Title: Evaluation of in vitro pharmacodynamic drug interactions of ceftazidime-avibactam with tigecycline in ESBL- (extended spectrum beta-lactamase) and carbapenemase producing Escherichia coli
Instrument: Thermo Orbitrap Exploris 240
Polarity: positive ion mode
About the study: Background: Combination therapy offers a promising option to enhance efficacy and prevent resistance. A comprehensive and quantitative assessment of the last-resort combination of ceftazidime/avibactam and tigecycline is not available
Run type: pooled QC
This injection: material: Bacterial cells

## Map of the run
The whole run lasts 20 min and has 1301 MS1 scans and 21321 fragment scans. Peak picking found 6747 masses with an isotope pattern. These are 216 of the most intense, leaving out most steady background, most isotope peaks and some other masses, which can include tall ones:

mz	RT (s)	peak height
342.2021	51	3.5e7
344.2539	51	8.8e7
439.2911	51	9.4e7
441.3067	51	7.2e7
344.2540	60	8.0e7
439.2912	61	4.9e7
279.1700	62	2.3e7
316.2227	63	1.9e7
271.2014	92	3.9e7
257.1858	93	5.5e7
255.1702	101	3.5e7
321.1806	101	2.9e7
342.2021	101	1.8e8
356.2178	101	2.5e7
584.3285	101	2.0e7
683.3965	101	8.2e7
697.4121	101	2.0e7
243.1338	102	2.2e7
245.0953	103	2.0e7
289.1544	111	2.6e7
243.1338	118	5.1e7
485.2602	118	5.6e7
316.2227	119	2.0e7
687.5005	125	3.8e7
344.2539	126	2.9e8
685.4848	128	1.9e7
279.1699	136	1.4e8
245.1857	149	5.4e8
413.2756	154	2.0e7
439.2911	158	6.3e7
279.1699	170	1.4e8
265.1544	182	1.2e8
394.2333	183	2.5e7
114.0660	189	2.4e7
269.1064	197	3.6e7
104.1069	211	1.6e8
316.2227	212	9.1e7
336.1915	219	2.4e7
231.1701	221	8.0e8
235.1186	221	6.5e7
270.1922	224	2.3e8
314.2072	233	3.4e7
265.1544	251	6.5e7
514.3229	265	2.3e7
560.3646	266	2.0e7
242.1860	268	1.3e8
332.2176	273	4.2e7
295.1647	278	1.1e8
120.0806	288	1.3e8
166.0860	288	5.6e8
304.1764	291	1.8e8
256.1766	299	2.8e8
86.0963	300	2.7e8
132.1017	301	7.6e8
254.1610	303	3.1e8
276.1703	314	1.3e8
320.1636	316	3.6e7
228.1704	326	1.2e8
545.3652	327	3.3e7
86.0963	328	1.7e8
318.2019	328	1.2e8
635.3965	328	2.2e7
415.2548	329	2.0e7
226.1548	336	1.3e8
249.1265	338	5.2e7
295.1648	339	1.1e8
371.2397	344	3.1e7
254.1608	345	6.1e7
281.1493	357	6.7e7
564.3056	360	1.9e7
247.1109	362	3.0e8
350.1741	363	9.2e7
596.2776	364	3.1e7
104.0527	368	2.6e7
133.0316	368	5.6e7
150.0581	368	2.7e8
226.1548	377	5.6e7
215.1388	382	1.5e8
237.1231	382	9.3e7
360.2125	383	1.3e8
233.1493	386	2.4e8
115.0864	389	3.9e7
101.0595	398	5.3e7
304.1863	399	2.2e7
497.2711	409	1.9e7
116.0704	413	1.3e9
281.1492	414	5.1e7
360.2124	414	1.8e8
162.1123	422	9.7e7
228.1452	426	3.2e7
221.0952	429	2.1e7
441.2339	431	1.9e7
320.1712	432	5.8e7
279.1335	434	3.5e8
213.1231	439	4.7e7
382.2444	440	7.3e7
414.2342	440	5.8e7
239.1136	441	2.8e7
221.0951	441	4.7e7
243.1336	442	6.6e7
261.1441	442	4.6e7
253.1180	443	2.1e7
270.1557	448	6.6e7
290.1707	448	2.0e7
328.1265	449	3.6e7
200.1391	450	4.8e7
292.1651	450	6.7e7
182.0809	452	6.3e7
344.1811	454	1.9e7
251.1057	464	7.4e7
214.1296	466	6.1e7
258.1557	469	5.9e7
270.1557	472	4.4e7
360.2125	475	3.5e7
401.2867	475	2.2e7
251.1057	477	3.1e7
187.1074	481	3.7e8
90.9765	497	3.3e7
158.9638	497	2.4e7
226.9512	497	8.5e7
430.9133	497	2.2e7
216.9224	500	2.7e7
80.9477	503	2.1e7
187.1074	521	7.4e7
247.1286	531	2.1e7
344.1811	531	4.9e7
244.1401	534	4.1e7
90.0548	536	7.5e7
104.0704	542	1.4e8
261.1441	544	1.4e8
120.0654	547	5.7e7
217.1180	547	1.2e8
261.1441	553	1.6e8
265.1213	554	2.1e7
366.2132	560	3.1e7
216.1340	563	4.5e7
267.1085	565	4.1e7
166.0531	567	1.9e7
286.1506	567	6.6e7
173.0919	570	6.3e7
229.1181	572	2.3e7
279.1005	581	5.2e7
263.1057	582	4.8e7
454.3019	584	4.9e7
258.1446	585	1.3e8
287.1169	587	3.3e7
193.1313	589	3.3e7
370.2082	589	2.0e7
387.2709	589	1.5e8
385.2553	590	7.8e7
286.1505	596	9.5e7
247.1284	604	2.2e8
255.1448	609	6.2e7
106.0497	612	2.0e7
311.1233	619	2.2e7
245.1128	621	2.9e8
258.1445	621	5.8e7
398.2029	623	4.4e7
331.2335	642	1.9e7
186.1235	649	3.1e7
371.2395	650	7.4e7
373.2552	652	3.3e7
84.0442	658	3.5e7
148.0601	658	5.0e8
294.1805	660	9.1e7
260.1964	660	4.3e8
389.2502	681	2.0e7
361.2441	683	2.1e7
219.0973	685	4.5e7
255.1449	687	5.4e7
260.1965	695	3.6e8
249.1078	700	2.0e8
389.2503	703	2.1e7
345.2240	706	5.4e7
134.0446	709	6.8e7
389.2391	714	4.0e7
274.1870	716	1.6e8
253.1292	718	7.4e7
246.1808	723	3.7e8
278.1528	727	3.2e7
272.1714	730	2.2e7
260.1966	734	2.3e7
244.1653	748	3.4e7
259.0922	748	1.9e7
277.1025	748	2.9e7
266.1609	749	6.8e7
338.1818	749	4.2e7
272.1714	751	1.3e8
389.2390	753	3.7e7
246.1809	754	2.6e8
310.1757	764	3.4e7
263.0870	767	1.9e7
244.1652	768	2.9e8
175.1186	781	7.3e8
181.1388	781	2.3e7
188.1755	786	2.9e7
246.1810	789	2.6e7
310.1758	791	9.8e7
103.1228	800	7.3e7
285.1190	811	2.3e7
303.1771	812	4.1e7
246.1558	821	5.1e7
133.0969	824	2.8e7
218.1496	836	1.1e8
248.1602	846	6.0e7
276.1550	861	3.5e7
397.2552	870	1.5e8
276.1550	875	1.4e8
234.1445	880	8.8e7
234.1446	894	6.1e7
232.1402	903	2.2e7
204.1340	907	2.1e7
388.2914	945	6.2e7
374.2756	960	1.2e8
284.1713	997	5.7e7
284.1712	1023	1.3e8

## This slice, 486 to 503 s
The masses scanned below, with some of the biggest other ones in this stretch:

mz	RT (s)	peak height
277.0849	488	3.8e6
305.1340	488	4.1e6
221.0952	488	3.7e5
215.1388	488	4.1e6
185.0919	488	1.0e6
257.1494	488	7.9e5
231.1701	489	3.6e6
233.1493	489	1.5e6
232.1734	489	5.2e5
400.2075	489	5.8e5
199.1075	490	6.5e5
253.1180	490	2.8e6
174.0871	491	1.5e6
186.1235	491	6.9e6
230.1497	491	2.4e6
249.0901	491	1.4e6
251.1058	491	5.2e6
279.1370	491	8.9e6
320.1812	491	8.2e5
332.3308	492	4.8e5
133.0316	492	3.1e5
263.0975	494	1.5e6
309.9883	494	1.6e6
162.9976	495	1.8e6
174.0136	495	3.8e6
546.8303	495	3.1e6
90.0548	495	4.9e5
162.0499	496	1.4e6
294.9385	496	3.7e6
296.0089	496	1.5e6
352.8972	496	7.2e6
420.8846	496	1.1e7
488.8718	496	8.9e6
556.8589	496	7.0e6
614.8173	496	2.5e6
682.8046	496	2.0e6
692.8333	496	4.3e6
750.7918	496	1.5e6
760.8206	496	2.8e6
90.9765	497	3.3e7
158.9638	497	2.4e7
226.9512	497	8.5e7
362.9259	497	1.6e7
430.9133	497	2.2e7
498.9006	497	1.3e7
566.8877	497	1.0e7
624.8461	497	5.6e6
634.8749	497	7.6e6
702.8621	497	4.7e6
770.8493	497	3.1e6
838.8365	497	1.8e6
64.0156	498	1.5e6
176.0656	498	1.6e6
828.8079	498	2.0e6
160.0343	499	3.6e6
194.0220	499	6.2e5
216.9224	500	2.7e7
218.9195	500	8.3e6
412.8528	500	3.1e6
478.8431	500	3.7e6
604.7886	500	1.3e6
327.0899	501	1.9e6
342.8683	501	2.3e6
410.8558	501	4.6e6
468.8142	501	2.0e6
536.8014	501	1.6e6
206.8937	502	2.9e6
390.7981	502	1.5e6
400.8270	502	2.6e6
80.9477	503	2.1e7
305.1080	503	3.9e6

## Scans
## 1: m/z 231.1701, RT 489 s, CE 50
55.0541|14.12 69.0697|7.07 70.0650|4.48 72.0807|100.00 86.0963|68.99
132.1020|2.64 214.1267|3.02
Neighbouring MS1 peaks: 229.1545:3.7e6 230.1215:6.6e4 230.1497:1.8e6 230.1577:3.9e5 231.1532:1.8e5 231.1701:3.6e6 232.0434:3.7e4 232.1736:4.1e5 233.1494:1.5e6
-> Characteristic ions: 86.0963 leucine/isoleucine immonium, 72.0807 valine immonium. [M+H]+, C11H22N2O3, CCC(C)C(NC(=O)C(N)C(C)C)C(=O)O, ValylIsoleucine [level 2] A positional isomer or stereoisomer could give the same spectrum. (Organic acids and derivatives > Carboxylic acids and derivatives)

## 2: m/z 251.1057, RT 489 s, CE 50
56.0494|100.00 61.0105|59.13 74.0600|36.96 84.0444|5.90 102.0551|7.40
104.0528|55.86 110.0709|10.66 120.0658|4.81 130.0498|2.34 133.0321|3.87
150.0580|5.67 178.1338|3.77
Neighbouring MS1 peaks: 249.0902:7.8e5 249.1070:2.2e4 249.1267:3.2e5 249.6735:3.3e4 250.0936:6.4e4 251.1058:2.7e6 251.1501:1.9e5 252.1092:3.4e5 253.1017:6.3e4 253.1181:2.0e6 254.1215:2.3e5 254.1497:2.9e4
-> Fragments: 104.0528 C4H10NS+, 102.0551 C4H8NO2+, 84.0444 C4H6NO+, 74.0600 C3H8NO+, 61.0105 C2H5S+, 56.0494 C3H6N+. The ion is C9H19N2O4S+. Confidence 1.00.

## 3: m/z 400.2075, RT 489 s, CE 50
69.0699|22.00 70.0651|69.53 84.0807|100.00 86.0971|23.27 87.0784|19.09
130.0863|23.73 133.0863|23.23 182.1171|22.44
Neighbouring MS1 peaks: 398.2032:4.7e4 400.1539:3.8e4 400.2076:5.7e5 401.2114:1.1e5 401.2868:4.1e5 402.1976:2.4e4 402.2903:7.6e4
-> The ion is C18H30N3O7+. This ion alone may not settle the call. Confidence 0.93.

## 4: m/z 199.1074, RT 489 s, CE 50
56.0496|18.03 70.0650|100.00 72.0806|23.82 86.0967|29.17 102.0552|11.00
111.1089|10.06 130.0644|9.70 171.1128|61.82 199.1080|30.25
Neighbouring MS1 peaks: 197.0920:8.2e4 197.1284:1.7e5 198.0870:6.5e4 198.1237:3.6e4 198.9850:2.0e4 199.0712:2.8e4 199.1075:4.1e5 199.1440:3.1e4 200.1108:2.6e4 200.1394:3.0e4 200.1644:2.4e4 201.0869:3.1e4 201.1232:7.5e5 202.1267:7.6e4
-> Peaks explained: 171.1128 C8H15N2O2+, 86.0967 C5H12N+, 70.0650 C4H8N+. C9H15N2O3+; most likely C9H14N2O3 as [M+H]+. No structure assigned. Confidence 0.71. Class: Carboxylic acids and derivatives.

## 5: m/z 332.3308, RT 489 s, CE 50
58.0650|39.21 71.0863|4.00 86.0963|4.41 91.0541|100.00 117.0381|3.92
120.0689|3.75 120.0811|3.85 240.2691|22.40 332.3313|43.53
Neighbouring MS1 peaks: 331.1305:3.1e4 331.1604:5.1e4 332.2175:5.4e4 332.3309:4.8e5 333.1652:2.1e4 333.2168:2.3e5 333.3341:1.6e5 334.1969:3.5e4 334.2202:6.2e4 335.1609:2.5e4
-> Fragments: 240.2691 C16H34N+, 91.0541 C7H7+, 86.0963 C5H12N+, 71.0863 C5H11+, 58.0650 C3H8N+. The ion is C23H42N+. Confidence 1.00. Class: Benzene and substituted derivatives.

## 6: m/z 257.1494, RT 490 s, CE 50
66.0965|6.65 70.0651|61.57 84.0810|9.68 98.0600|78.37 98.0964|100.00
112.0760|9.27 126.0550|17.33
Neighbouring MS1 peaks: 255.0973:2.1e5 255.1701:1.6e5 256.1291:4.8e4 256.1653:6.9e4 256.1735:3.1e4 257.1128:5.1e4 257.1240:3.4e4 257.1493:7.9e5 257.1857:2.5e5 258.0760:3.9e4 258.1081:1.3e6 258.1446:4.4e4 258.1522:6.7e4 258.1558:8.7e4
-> Fragments: 98.0964 C6H12N+, 98.0600 C5H8NO+, 70.0651 C4H8N+. C12H21N2O4+; most likely C12H20N2O4 as [M+H]+. No structure assigned. Confidence 0.76. Class: Carboxylic acids and derivatives.
Ranked candidates for C12H20N2O4 [M+H]+:
  CCC(C)C(NC(=O)CN1CCCC1=O)C(=O)O (0.10)
  CC(C)CC(NC(=O)C1CCCN1C=O)C(=O)O (in silico) (0.06)
  CCC(C)C(NC(=O)C1CCCN1C=O)C(=O)O (in silico) (0.05)
  CC(C)CC(NC(=O)CN1CCCC1=O)C(=O)O (0.03)
  none of these (0.76)

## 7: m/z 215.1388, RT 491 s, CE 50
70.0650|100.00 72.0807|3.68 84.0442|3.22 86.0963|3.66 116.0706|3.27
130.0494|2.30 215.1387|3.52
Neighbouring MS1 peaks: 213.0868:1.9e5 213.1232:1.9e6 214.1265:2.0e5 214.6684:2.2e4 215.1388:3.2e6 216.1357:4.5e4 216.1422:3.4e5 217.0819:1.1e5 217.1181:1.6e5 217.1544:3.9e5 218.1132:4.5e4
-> Likely H-Pro-Val-OH, CC(C)C(NC(=O)C1CCCN1)C(=O)O or a close isomer (C10H18N2O3, [M+H]+). Confidence 0.78.

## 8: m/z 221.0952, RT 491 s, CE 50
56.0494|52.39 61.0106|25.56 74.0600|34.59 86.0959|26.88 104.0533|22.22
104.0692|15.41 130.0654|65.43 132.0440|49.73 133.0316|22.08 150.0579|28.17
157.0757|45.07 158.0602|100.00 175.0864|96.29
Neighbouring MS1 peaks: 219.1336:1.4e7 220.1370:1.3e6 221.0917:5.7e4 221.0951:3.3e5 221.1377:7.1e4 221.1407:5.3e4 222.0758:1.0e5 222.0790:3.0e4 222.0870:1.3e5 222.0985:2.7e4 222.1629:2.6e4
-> Assigned ions: 150.0579 C5H12NO2S+, 74.0600 C3H8NO+, 56.0494 C3H6N+. Ion formula probably C8H17N2O3S+.

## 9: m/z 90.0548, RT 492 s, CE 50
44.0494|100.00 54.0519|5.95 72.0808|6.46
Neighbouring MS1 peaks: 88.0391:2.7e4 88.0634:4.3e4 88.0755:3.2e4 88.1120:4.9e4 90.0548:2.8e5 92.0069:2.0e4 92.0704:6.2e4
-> Neutral losses: CH2O2 to 44.0494. C3H8NO2+; most likely C3H7NO2 as [M+H]+. No structure assigned. Confidence 0.83.
Ranked candidates for C3H7NO2 [M+H]+:
  Alanine, CC(N)C(=O)O (0.34)
  Sarcosine, CNCC(=O)O (0.04)
  beta-Alanine, NCCC(=O)O (0.04)
  none of these (0.58)

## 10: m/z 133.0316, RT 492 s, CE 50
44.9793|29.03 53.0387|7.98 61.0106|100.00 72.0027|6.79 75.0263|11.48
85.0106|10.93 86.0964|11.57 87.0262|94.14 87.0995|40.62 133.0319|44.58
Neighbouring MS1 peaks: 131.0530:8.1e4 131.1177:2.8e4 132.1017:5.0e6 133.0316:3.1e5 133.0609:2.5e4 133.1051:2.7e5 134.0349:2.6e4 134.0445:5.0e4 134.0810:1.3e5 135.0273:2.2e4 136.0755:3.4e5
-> Neutral losses: CH2O2 to 87.0262. By mass alone: 53.0387 C4H5+. No confident formula. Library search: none. The spectrum may be mixed.

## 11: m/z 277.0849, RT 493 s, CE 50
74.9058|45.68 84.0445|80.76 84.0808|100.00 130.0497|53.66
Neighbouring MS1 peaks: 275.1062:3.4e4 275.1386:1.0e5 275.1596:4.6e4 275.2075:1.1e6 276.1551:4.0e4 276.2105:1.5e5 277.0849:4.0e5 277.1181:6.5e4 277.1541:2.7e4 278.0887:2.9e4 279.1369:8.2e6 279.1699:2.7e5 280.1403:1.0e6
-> The ion is C10H17N2O5S+. Confidence 0.95. Class: Carboxylic acids and derivatives. This scan alone may not settle the call.

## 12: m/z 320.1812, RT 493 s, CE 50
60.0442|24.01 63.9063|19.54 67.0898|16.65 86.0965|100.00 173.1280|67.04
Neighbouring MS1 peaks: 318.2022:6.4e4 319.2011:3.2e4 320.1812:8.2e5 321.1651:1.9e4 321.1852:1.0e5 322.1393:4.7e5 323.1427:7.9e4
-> Fragment formulas: 173.1280 C8H17N2O2+, 86.0965 C5H12N+, 60.0442 C2H6NO+. C13H26N3O6+; most likely C13H25N3O6 as [M+H]+. No structure assigned. Confidence 0.79.
Ranked candidates for C13H25N3O6 [M+H]+:
  Ser-Leu-Thr, CC(C)CC(NC(=O)C(N)CO)C(=O)NC(C(=O)O)C(C)O (0.37)
  Ser-Ile-Thr, CCC(C)C(NC(=O)C(N)CO)C(=O)NC(C(=O)O)C(C)O (0.13)
  Leu-Ser-Thr, CC(C)CC(N)C(=O)NC(CO)C(=O)NC(C(=O)O)C(C)O (0.06)
  Ile-Ser-Thr, CCC(C)C(N)C(=O)NC(CO)C(=O)NC(C(=O)O)C(C)O (0.04)
  none of these (0.40)

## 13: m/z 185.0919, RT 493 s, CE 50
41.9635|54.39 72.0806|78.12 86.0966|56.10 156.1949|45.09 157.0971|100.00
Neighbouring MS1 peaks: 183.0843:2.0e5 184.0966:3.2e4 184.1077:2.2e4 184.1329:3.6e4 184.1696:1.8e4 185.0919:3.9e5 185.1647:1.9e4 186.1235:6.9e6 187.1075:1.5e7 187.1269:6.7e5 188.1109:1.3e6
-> Neutral losses: CO to 157.0971. Assigned ions: 157.0971 C7H13N2O2+, 86.0966 C5H12N+, 72.0806 C4H10N+. C8H13N2O3+; most likely C8H12N2O3 as [M+H]+. No structure assigned. Confidence 0.79.
Ranked candidates for C8H12N2O3 [M+H]+:
  2-(2,4-dioxo-5-propan-2-ylimidazolidin-1-yl)acetaldehyde, CC(C)C1C(=O)NC(=O)N1CC=O (0.10)
  1-methyl-2,5-dioxo-4-propylimidazolidine-4-carbaldehyde, CCCC1(C=O)NC(=O)N(C)C1=O (0.04)
  none of these (0.86)

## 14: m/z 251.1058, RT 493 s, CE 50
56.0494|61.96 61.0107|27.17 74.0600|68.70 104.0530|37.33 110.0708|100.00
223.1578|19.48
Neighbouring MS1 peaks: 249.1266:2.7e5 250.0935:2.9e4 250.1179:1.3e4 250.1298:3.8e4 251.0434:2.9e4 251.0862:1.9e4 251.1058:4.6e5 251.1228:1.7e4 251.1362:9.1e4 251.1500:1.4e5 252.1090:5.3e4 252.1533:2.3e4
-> Peaks explained: 104.0530 C4H10NS+, 74.0600 C3H8NO+, 61.0107 C2H5S+, 56.0494 C3H6N+. Likely Thr-Met, CSCCC(NC(=O)C(N)C(C)O)C(=O)O or a close isomer (C9H18N2O4S, [M+H]+). Confidence 0.72. Class: Carboxylic acids and derivatives.

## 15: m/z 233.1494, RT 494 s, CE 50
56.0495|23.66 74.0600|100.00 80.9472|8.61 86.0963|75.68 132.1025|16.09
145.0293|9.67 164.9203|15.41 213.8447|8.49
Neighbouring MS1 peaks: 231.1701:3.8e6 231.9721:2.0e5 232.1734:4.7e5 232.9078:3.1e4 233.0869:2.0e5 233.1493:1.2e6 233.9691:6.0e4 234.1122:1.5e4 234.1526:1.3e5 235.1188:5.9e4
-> Assigned ions: 86.0963 C5H12N+, 74.0600 C3H8NO+. C10H21N2O4+; most likely C10H20N2O4 as [M+H]+. No structure assigned. Confidence 0.95. Class: Carboxylic acids and derivatives.

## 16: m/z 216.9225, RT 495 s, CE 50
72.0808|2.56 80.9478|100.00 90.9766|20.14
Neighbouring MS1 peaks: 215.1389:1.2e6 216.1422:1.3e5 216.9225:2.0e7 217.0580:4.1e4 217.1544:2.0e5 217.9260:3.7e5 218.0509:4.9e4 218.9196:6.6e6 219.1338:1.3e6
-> Reads as salt cluster ion (C2O2ClF3Na3+). Confidence 0.97.

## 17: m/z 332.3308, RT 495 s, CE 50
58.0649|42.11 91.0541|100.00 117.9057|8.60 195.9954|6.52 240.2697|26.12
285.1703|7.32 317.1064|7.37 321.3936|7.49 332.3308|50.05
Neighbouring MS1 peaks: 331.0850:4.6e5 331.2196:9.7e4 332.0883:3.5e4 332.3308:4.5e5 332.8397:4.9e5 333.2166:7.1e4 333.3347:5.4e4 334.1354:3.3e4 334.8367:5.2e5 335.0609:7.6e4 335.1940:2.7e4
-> Benzyl-dimethyl-tetradecylammonium, CCCCCCCCCCCCCC[N+](C)(C)Cc1ccccc1 or a close isomer (C23H42N, [M]+). Confidence 0.92. Class: Benzene and substituted derivatives. This scan alone may not settle the call.

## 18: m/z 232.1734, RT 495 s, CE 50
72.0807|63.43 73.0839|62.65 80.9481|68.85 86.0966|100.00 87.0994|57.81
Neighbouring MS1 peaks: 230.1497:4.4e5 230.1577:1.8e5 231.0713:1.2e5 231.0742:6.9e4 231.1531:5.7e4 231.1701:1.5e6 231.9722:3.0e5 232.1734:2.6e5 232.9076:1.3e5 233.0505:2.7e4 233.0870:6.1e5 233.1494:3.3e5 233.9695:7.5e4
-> The ion is C11H23N2O3+. What was isolated is the M+1 isotope of that ion. The spectrum may be mixed.

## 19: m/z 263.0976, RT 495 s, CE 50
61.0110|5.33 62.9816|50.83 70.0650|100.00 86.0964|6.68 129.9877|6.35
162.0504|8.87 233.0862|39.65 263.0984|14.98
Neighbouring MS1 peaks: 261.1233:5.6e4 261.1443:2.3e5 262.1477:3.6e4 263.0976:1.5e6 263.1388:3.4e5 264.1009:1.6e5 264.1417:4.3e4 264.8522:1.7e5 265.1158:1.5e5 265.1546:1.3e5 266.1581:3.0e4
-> Neutral losses: CH2O to 233.0862. By mass alone: 70.0650 C4H8N+. No confident formula. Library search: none.

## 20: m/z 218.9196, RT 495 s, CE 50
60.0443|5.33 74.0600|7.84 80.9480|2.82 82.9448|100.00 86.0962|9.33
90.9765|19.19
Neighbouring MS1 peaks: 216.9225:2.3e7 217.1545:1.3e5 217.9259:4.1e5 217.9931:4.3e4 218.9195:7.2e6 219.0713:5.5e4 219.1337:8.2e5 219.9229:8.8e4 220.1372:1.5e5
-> No confident formula. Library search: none.

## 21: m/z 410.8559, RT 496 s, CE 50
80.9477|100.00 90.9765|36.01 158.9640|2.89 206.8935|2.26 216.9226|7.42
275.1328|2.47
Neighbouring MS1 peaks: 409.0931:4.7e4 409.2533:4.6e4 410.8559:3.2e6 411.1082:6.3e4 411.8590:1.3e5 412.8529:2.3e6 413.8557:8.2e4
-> Reads as inorganic or metal-containing ion. Confidence 0.80.

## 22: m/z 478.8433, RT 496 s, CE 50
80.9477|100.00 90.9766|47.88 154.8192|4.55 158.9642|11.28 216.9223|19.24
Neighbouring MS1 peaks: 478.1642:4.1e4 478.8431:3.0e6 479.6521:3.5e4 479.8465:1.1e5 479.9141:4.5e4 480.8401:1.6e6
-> Reads as inorganic or metal-containing ion. Confidence 0.80.

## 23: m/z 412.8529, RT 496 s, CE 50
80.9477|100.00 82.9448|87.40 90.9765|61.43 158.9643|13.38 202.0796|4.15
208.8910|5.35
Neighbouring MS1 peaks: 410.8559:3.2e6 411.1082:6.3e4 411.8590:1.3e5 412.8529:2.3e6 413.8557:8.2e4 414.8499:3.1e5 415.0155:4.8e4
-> Reads as inorganic or metal-containing ion. This scan alone may not settle the call. Confidence 0.78.

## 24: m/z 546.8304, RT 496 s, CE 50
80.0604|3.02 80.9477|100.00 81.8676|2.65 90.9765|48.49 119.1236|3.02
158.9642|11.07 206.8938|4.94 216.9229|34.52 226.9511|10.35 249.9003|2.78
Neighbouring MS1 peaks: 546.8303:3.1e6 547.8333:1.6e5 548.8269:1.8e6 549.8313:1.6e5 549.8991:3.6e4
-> Reads as inorganic or metal-containing ion. Confidence 0.80.

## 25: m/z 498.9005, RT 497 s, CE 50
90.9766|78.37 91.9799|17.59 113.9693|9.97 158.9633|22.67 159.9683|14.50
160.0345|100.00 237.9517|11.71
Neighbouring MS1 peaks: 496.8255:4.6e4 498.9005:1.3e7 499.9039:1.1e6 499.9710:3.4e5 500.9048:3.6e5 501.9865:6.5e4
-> Reads as salt cluster ion. Confidence 0.80.

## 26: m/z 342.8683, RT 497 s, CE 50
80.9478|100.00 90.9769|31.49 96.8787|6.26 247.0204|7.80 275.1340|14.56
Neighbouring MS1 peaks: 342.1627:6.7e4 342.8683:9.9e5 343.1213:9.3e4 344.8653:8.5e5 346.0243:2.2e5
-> Reads as salt cluster ion (C3H3O6Cl2Na6+). Confidence 0.95.

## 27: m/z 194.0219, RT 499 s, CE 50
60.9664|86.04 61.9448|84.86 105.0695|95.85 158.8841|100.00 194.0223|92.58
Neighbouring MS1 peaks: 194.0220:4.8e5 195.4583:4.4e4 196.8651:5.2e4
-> Reads as inorganic or metal-containing ion. Confidence 0.65.

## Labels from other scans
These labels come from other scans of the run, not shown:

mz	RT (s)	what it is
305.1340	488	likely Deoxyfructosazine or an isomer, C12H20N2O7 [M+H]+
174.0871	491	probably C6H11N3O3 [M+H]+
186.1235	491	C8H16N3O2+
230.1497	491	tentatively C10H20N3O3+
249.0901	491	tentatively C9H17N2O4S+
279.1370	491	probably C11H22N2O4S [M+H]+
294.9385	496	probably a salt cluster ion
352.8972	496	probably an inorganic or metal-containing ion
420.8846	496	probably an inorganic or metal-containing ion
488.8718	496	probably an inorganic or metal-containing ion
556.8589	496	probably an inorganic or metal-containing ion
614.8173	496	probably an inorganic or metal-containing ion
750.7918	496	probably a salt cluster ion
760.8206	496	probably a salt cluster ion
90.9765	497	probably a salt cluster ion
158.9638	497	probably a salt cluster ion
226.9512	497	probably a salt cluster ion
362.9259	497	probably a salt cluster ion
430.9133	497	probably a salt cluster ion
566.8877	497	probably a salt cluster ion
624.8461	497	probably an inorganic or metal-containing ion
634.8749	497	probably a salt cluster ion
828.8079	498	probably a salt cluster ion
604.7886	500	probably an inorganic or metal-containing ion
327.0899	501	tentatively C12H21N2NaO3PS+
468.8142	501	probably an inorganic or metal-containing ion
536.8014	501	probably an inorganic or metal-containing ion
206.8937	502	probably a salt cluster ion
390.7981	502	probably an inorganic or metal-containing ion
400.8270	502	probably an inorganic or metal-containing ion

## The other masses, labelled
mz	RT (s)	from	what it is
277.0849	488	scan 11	probably C10H17N2O5S+
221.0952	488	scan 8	tentatively C8H17N2O3S+
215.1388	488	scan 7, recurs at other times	likely H-Pro-Val-OH or an isomer, C10H18N2O3 [M+H]+ (perhaps background, or a peak's tail)
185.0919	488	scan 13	probably C8H12N2O3 [M+H]+
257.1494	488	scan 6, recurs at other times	probably C12H20N2O4 [M+H]+ (perhaps background, or a peak's tail)
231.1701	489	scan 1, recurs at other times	putatively ValylIsoleucine or an isomer, C11H22N2O3 [M+H]+ (perhaps background, or a peak's tail)
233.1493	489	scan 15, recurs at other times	probably C10H20N2O4 [M+H]+ (perhaps background, or a peak's tail)
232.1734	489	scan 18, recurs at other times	perhaps an isotope peak of C11H23N2O3+ (perhaps background, or a peak's tail)
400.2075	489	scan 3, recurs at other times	probably C18H30N3O7+ (perhaps background, or a peak's tail)
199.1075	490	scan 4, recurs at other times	probably C9H14N2O3 [M+H]+ (perhaps background, or a peak's tail)
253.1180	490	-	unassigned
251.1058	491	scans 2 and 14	likely Thr-Met or an isomer, C9H18N2O4S [M+H]+
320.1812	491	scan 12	probably C13H25N3O6 [M+H]+
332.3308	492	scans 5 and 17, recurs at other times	likely Benzyl-dimethyl-tetradecylammonium or an isomer, C23H42N [M]+, usually a lab contaminant (perhaps background, or a peak's tail)
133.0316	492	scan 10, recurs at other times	unassigned (perhaps background, or a peak's tail)
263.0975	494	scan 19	unassigned
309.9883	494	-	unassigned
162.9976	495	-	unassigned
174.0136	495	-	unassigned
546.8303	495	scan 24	probably an inorganic or metal-containing ion
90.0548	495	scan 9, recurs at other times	probably C3H7NO2 [M+H]+ (perhaps background, or a peak's tail)
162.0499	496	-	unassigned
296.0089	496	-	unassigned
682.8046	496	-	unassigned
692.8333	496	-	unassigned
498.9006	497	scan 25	probably a salt cluster ion
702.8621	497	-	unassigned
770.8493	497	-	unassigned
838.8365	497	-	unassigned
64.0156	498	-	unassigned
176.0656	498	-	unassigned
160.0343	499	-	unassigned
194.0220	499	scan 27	probably an inorganic or metal-containing ion
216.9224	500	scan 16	probably a salt cluster ion
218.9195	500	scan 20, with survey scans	probably an isotope peak of 216.9224
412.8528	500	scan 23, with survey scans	probably an isotope peak of 410.8558
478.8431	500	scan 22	probably an inorganic or metal-containing ion
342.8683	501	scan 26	probably a salt cluster ion
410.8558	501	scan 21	probably an inorganic or metal-containing ion
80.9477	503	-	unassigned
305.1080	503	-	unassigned